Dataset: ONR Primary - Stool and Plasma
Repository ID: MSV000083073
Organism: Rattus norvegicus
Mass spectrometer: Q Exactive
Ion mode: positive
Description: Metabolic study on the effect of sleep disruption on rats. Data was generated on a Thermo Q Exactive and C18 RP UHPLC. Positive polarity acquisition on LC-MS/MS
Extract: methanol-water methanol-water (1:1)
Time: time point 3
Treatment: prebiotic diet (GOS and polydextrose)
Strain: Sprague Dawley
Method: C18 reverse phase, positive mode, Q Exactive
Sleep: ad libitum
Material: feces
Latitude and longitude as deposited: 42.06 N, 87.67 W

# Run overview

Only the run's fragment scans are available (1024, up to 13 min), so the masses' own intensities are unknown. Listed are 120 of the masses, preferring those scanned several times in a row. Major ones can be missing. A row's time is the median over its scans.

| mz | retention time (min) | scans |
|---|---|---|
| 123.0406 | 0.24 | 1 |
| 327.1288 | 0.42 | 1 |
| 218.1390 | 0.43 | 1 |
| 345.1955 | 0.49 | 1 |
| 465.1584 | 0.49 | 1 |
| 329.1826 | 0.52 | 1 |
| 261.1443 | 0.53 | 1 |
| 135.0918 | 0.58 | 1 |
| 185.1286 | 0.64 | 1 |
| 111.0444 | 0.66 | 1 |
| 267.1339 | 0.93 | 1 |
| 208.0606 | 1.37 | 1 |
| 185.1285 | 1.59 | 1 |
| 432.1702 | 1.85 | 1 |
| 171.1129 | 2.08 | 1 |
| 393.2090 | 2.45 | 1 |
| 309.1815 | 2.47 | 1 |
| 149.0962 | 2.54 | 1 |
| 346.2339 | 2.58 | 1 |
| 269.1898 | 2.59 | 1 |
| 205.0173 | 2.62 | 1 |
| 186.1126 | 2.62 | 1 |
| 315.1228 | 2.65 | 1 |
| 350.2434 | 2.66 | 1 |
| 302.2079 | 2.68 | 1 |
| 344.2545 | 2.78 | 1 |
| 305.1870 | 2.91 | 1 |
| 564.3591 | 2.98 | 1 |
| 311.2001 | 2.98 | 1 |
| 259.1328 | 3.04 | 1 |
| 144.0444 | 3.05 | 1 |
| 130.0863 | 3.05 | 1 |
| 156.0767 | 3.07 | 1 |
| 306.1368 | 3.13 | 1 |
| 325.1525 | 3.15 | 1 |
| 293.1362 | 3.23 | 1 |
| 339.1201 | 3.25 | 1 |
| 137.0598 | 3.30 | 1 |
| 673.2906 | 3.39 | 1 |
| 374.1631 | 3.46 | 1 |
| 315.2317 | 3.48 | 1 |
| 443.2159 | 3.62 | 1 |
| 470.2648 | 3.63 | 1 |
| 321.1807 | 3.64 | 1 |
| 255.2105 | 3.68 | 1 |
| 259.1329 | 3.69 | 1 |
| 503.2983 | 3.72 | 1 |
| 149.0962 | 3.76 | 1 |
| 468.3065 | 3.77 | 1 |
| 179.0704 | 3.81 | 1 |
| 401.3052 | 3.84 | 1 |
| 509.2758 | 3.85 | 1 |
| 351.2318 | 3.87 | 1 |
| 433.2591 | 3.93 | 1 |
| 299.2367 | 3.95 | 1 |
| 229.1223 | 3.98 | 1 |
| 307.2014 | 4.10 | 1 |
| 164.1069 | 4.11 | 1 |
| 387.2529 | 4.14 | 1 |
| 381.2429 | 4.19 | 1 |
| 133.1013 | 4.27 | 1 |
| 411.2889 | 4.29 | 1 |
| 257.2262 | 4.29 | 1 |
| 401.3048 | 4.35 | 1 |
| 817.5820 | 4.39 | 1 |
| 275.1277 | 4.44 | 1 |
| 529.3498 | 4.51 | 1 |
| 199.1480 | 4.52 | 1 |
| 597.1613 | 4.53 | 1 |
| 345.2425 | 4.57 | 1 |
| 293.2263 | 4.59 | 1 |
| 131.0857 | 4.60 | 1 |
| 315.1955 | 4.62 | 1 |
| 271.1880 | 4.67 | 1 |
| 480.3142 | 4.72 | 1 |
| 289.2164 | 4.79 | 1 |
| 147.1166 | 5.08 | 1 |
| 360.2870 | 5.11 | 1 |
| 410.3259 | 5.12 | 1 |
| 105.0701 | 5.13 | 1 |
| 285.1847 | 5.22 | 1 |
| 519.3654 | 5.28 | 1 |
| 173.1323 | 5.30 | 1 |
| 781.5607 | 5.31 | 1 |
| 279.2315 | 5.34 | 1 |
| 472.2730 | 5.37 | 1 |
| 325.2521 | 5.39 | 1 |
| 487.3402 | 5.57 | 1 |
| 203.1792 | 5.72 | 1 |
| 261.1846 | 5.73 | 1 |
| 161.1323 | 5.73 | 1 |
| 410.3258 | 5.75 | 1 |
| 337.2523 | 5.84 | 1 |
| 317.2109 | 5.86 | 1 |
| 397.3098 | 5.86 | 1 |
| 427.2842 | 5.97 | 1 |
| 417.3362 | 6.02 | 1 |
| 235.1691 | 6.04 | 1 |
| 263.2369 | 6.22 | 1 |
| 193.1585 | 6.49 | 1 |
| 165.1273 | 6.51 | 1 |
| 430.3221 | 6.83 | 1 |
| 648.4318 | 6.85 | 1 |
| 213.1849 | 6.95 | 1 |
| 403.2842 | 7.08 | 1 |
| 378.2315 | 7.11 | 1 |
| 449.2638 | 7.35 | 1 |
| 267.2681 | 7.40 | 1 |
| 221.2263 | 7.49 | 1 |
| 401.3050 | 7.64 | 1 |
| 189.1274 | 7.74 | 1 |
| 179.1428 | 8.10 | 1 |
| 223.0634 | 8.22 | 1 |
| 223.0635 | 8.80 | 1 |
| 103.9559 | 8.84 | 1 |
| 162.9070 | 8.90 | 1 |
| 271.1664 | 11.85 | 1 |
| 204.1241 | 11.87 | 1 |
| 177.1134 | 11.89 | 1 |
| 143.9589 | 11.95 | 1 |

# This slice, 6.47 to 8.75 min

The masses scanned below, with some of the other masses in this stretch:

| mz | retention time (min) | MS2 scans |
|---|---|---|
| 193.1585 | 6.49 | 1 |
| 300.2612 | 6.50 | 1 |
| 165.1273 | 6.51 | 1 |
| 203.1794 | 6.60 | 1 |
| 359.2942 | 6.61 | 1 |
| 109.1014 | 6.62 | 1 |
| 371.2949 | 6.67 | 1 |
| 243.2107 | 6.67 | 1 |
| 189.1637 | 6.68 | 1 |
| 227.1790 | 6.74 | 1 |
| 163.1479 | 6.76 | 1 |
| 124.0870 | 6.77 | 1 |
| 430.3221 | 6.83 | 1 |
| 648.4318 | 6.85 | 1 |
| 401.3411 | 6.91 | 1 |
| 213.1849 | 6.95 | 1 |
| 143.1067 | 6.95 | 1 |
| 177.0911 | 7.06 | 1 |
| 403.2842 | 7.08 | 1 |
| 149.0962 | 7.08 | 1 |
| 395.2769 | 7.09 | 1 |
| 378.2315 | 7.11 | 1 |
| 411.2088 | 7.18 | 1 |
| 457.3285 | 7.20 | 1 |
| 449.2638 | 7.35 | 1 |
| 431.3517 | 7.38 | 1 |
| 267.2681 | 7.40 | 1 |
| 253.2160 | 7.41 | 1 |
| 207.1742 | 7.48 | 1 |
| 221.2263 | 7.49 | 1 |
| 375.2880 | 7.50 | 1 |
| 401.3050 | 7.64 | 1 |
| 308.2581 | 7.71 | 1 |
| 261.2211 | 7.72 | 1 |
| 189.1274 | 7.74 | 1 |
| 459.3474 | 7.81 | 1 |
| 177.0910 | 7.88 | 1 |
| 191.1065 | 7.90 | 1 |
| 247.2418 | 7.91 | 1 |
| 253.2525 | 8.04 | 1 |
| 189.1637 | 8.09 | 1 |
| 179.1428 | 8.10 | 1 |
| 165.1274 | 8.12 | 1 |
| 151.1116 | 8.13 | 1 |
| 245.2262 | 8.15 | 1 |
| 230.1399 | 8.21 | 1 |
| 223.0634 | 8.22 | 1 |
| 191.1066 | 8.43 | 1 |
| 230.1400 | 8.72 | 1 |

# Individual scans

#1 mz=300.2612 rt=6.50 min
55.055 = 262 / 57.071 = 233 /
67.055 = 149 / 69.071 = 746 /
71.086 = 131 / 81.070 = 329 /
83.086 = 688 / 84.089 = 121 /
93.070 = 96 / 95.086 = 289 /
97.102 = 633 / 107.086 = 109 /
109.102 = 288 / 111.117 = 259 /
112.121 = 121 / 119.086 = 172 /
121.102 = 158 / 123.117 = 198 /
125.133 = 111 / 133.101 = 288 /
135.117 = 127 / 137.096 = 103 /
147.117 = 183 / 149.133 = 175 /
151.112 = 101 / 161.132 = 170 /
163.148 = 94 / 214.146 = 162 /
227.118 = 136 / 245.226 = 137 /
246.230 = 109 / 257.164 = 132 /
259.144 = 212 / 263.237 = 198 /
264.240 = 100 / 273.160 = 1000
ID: Tentative composition C18H35O3+. The selected precursor is its M+1 isotope peak.

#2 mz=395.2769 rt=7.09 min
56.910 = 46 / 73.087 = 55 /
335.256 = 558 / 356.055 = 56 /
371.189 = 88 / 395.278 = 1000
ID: Tentative composition C21H40NaO5+.
Fragment ions:
m/z 395.278 C21H40NaO5+ precursor
m/z 335.256 C19H36NaO3+

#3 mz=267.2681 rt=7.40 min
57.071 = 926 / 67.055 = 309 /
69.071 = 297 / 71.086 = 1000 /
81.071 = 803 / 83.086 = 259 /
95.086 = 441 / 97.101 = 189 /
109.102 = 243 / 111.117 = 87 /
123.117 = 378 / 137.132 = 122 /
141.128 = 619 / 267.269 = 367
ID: Ion formula C18H35O+; adduct and structure open. Class: Fatty Acyls.
Fragment ions:
m/z 267.269 C18H35O+ precursor
m/z 141.128 C9H17O+
m/z 137.132 C10H17+
m/z 123.117 C9H15+
m/z 111.117 C8H15+
m/z 109.102 C8H13+
m/z 97.101 C7H13+
m/z 95.086 C7H11+
m/z 83.086 C6H11+
m/z 81.071 C6H9+
m/z 71.086 C5H11+
m/z 69.071 C5H9+
m/z 67.055 C5H7+
m/z 57.071 C4H9+

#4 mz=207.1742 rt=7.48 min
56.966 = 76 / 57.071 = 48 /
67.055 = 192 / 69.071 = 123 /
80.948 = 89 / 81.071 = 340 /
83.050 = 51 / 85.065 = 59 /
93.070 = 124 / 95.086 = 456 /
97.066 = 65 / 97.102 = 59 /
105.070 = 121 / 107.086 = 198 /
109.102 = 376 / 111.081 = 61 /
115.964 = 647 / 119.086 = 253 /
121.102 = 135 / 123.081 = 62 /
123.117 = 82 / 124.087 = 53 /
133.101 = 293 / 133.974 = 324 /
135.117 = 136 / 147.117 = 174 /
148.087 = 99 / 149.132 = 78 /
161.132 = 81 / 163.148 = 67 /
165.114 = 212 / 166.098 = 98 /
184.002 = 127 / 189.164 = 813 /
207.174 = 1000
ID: Ion formula C14H23O+; adduct and structure open.
Fragment ions:
m/z 207.174 C14H23O+ precursor
m/z 189.164 C14H21+
m/z 163.148 C12H19+
m/z 161.132 C12H17+
m/z 149.132 C11H17+
m/z 147.117 C11H15+
m/z 135.117 C10H15+
m/z 133.101 C10H13+
m/z 123.117 C9H15+
m/z 123.081 C8H11O+
m/z 121.102 C9H13+
m/z 119.086 C9H11+
m/z 111.081 C7H11O+
m/z 109.102 C8H13+
m/z 107.086 C8H11+
m/z 105.070 C8H9+
m/z 97.102 C7H13+
m/z 97.066 C6H9O+
m/z 95.086 C7H11+
m/z 93.070 C7H9+
m/z 85.065 C5H9O+
m/z 83.050 C5H7O+
m/z 81.071 C6H9+
m/z 69.071 C5H9+
m/z 67.055 C5H7+
m/z 57.071 C4H9+

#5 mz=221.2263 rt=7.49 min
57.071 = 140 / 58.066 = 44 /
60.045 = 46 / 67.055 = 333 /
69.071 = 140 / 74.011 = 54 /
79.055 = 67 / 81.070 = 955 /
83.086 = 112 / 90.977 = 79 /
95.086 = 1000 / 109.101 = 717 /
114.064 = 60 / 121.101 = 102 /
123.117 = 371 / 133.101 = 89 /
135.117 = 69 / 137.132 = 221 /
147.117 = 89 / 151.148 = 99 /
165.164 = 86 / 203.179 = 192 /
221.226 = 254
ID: Ion formula C16H29+; adduct and structure open.
Fragment ions:
m/z 221.226 C16H29+ precursor
m/z 165.164 C12H21+
m/z 151.148 C11H19+
m/z 137.132 C10H17+
m/z 135.117 C10H15+
m/z 123.117 C9H15+
m/z 121.101 C9H13+
m/z 109.101 C8H13+
m/z 95.086 C7H11+
m/z 83.086 C6H11+
m/z 81.070 C6H9+
m/z 79.055 C6H7+
m/z 69.071 C5H9+
m/z 67.055 C5H7+
m/z 57.071 C4H9+

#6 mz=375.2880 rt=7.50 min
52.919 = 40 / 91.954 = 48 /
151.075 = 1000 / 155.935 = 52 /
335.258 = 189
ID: Ranked ion formulas (unconfirmed): C24H39O3+ 0.17.

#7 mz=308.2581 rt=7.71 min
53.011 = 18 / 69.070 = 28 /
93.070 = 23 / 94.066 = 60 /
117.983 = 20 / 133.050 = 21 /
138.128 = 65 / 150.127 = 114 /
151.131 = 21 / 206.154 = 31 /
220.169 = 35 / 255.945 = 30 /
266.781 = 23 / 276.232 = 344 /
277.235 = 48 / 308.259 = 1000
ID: Ion C19H34NO2+, likely [M+H]+ of C19H33NO2; structure open.
Ranked candidates for C19H33NO2 [M+H]+:
methyl 9-(5-pentyl-1H-pyrrol-2-yl)nonanoate, CCCCCc1ccc(CCCCCCCCC(=O)OC)[nH]1: 35%
CCCCCc1cc(CCCCCCCCC(=O)OC)c[nH]1 (in silico): 3%
none of these: 62%
Fragment ions:
m/z 308.259 C19H34NO2+ precursor
m/z 276.232 C18H30NO+
m/z 206.154 C13H20NO+
m/z 150.127 C10H16N+
m/z 138.128 C9H16N+
m/z 94.066 C6H8N+
m/z 93.070 C7H9+
m/z 69.070 C5H9+

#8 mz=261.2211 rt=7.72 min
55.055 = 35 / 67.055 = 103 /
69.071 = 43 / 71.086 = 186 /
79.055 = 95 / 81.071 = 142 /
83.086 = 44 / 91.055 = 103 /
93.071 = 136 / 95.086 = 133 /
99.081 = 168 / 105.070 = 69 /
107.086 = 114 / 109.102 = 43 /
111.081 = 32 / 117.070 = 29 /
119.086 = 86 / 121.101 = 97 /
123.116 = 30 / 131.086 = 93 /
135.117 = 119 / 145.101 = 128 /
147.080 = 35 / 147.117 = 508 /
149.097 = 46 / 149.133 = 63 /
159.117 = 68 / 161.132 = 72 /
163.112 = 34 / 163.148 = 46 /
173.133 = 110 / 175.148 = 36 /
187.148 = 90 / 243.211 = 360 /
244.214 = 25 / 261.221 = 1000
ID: Ion formula C18H29O+; adduct and structure open. Class: Fatty Acyls.
Fragment ions:
m/z 261.221 C18H29O+ precursor
m/z 243.211 C18H27+
m/z 187.148 C14H19+
m/z 175.148 C13H19+
m/z 173.133 C13H17+
m/z 163.148 C12H19+
m/z 163.112 C11H15O+
m/z 161.132 C12H17+
m/z 159.117 C12H15+
m/z 149.133 C11H17+
m/z 149.097 C10H13O+
m/z 147.117 C11H15+
m/z 147.080 C10H11O+
m/z 145.101 C11H13+
m/z 135.117 C10H15+
m/z 131.086 C10H11+
m/z 123.116 C9H15+
m/z 121.101 C9H13+
m/z 119.086 C9H11+
m/z 117.070 C9H9+
m/z 111.081 C7H11O+
m/z 109.102 C8H13+
m/z 107.086 C8H11+
m/z 105.070 C8H9+
m/z 99.081 C6H11O+
m/z 95.086 C7H11+
m/z 93.071 C7H9+
m/z 91.055 C7H7+
m/z 83.086 C6H11+
m/z 81.071 C6H9+
m/z 79.055 C6H7+
m/z 71.086 C5H11+
m/z 69.071 C5H9+
m/z 67.055 C5H7+
m/z 55.055 C4H7+

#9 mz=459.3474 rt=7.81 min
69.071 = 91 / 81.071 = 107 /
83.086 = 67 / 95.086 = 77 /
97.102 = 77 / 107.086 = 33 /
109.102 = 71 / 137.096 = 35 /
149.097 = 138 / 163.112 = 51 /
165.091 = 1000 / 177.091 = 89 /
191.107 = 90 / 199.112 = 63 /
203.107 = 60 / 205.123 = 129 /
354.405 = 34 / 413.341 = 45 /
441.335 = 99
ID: Ion formula C29H47O4+; adduct and structure open. Class: Prenol lipids.
Fragment ions:
m/z 205.123 C13H17O2+
m/z 203.107 C13H15O2+
m/z 199.112 C14H15O+
m/z 191.107 C12H15O2+
m/z 177.091 C11H13O2+
m/z 165.091 C10H13O2+
m/z 163.112 C11H15O+
m/z 149.097 C10H13O+
m/z 109.102 C8H13+
m/z 97.102 C7H13+
m/z 95.086 C7H11+
m/z 83.086 C6H11+
m/z 81.071 C6H9+
m/z 69.071 C5H9+

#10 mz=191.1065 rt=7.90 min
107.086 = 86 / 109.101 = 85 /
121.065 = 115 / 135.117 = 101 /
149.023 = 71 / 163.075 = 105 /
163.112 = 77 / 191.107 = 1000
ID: Ion formula C12H15O2+; adduct and structure open.
Ranked candidates for C12H16O3 [M+H-H2O]+:
Anisyl butyrate, CCCC(=O)OCc1ccc(OC)cc1: 25%
none of these: 75%
Fragment ions:
m/z 191.107 C12H15O2+ precursor
m/z 163.112 C11H15O+
m/z 163.075 C10H11O2+
m/z 135.117 C10H15+
m/z 121.065 C8H9O+
m/z 109.101 C8H13+
m/z 107.086 C8H11+

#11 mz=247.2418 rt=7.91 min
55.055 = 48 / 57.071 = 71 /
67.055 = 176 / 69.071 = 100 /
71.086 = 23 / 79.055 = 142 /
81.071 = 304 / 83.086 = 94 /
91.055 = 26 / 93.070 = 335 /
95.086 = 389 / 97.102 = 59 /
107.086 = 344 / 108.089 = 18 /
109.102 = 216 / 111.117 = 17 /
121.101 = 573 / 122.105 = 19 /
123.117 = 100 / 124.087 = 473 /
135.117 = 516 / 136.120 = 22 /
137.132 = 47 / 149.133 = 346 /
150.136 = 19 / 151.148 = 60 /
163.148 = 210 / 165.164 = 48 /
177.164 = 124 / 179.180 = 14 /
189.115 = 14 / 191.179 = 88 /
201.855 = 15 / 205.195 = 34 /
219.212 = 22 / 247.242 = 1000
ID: Ion formula C18H31+; adduct and structure open.
Fragment ions:
m/z 247.242 C18H31+ precursor
m/z 205.195 C15H25+
m/z 191.179 C14H23+
m/z 177.164 C13H21+
m/z 165.164 C12H21+
m/z 163.148 C12H19+
m/z 151.148 C11H19+
m/z 149.133 C11H17+
m/z 137.132 C10H17+
m/z 135.117 C10H15+
m/z 123.117 C9H15+
m/z 121.101 C9H13+
m/z 109.102 C8H13+
m/z 107.086 C8H11+
m/z 97.102 C7H13+
m/z 95.086 C7H11+
m/z 93.070 C7H9+
m/z 91.055 C7H7+
m/z 83.086 C6H11+
m/z 81.071 C6H9+
m/z 79.055 C6H7+
m/z 71.086 C5H11+
m/z 69.071 C5H9+
m/z 67.055 C5H7+
m/z 57.071 C4H9+
m/z 55.055 C4H7+

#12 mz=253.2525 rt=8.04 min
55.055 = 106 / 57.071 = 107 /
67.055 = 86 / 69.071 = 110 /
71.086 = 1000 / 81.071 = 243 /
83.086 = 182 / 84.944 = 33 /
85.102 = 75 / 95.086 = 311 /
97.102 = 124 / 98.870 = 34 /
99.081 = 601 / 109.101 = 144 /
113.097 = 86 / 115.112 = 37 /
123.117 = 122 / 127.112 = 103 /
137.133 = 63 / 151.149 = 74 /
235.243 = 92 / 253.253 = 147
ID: Ion formula C17H33O+; adduct and structure open.
Fragment ions:
m/z 253.253 C17H33O+ precursor
m/z 235.243 C17H31+
m/z 151.149 C11H19+
m/z 137.133 C10H17+
m/z 127.112 C8H15O+
m/z 123.117 C9H15+
m/z 113.097 C7H13O+
m/z 109.101 C8H13+
m/z 99.081 C6H11O+
m/z 97.102 C7H13+
m/z 95.086 C7H11+
m/z 85.102 C6H13+
m/z 83.086 C6H11+
m/z 81.071 C6H9+
m/z 71.086 C5H11+
m/z 69.071 C5H9+
m/z 67.055 C5H7+
m/z 57.071 C4H9+
m/z 55.055 C4H7+

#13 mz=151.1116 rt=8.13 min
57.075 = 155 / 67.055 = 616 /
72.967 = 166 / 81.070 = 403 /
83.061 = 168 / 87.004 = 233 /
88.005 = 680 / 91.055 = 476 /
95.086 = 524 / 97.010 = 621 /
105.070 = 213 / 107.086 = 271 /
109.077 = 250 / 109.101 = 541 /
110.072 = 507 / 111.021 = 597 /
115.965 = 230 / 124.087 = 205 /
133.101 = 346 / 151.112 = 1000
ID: Ion formula C10H15O+; adduct and structure open.

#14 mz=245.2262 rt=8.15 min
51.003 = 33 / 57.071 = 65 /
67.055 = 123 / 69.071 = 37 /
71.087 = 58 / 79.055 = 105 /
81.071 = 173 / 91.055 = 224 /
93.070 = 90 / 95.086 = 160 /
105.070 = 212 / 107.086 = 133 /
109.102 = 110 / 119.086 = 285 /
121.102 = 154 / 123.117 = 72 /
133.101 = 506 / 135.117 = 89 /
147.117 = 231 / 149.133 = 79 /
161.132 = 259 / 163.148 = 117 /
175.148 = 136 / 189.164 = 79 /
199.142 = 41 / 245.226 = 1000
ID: Ion formula C18H29+; adduct and structure open.
Ranked candidates for C18H30O [M+H-H2O]+:
octadeca-7,9,12,15-tetraen-6-ol, CCC=CCC=CCC=CC=CC(O)CCCCC: 44%
octadeca-3,6,10,12-tetraen-9-ol, CCC=CCC=CCC(O)C=CC=CCCCCC: 6%
octadeca-4,6,9,12-tetraen-3-ol, CCCCCC=CCC=CCC=CC=CC(O)CC: 4%
none of these: 46%
Fragment ions:
m/z 245.226 C18H29+ precursor
m/z 189.164 C14H21+
m/z 175.148 C13H19+
m/z 163.148 C12H19+
m/z 161.132 C12H17+
m/z 149.133 C11H17+
m/z 147.117 C11H15+
m/z 135.117 C10H15+
m/z 133.101 C10H13+
m/z 123.117 C9H15+
m/z 121.102 C9H13+
m/z 119.086 C9H11+
m/z 109.102 C8H13+
m/z 107.086 C8H11+
m/z 105.070 C8H9+
m/z 95.086 C7H11+
m/z 93.070 C7H9+
m/z 91.055 C7H7+
m/z 81.071 C6H9+
m/z 79.055 C6H7+
m/z 71.087 C5H11+
m/z 69.071 C5H9+
m/z 67.055 C5H7+
m/z 57.071 C4H9+

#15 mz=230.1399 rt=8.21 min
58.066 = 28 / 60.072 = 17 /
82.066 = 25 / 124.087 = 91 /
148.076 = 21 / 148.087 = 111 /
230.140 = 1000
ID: Ion formula C12H16N5+; adduct and structure open.
Fragment ions:
m/z 230.140 C12H16N5+ precursor
m/z 148.087 C8H10N3+
m/z 124.087 C6H10N3+
m/z 82.066 C5H8N+
m/z 58.066 C3H8N+

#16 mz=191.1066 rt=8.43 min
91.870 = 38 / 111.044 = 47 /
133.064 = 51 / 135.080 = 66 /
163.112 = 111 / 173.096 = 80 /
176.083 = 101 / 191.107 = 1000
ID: Ion formula C12H15O2+; adduct and structure open.
Fragment ions:
m/z 191.107 C12H15O2+ precursor
m/z 176.083 C11H12O2+•
m/z 173.096 C12H13O+
m/z 163.112 C11H15O+
m/z 135.080 C9H11O+
m/z 133.064 C9H9O+
m/z 111.044 C6H7O2+

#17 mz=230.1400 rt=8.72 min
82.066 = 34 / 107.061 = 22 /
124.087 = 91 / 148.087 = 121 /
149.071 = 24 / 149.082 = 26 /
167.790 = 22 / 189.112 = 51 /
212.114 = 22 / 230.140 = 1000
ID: Ion formula C12H16N5+; adduct and structure open. Class: Diazines.
Fragment ions:
m/z 230.140 C12H16N5+ precursor
m/z 149.082 C7H9N4+
m/z 149.071 C6H7N5+•
m/z 148.087 C8H10N3+
m/z 124.087 C6H10N3+
m/z 107.061 C6H7N2+
m/z 82.066 C5H8N+

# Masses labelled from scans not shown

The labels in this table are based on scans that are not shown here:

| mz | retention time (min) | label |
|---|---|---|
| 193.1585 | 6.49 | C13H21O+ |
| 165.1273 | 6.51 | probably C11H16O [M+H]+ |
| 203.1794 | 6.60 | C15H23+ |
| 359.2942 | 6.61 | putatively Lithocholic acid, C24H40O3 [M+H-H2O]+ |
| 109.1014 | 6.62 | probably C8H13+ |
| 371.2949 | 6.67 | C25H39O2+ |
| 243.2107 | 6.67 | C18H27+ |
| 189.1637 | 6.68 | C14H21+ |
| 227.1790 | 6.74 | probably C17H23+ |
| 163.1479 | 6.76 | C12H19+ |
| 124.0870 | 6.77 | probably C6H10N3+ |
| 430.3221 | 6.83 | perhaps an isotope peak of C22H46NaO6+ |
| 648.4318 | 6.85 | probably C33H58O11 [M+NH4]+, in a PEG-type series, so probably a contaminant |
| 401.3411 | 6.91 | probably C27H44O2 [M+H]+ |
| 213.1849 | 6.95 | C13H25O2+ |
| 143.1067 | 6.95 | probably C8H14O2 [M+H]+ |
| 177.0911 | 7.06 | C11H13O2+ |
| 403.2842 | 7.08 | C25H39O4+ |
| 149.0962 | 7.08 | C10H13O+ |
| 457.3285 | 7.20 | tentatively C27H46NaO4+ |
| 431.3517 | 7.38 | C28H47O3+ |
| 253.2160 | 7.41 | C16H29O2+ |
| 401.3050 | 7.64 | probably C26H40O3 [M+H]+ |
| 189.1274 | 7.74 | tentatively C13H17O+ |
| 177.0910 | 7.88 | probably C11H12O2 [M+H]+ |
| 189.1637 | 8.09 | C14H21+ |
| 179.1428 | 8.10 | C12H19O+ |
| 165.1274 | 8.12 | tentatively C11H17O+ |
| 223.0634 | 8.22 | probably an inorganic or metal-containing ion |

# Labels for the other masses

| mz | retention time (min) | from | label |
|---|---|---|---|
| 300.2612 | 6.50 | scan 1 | perhaps an isotope peak of C18H35O3+ |
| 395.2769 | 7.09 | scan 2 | tentatively C21H40NaO5+ |
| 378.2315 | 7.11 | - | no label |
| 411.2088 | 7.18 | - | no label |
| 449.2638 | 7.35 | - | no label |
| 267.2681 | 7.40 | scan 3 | C18H35O+ |
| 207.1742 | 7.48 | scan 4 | C14H23O+ |
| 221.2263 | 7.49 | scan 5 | C16H29+ |
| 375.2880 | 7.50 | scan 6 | no label |
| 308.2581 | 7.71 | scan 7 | probably C19H33NO2 [M+H]+ |
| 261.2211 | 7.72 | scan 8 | C18H29O+ |
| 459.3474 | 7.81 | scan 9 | C29H47O4+ |
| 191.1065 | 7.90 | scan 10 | C12H15O2+ |
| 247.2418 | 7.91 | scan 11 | C18H31+ |
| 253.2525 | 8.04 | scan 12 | C17H33O+ |
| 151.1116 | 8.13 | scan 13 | probably C10H15O+ |
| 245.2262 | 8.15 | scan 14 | C18H29+ |
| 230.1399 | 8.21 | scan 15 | C12H16N5+ |
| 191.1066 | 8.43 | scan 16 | C12H15O2+ |
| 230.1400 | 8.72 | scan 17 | C12H16N5+ |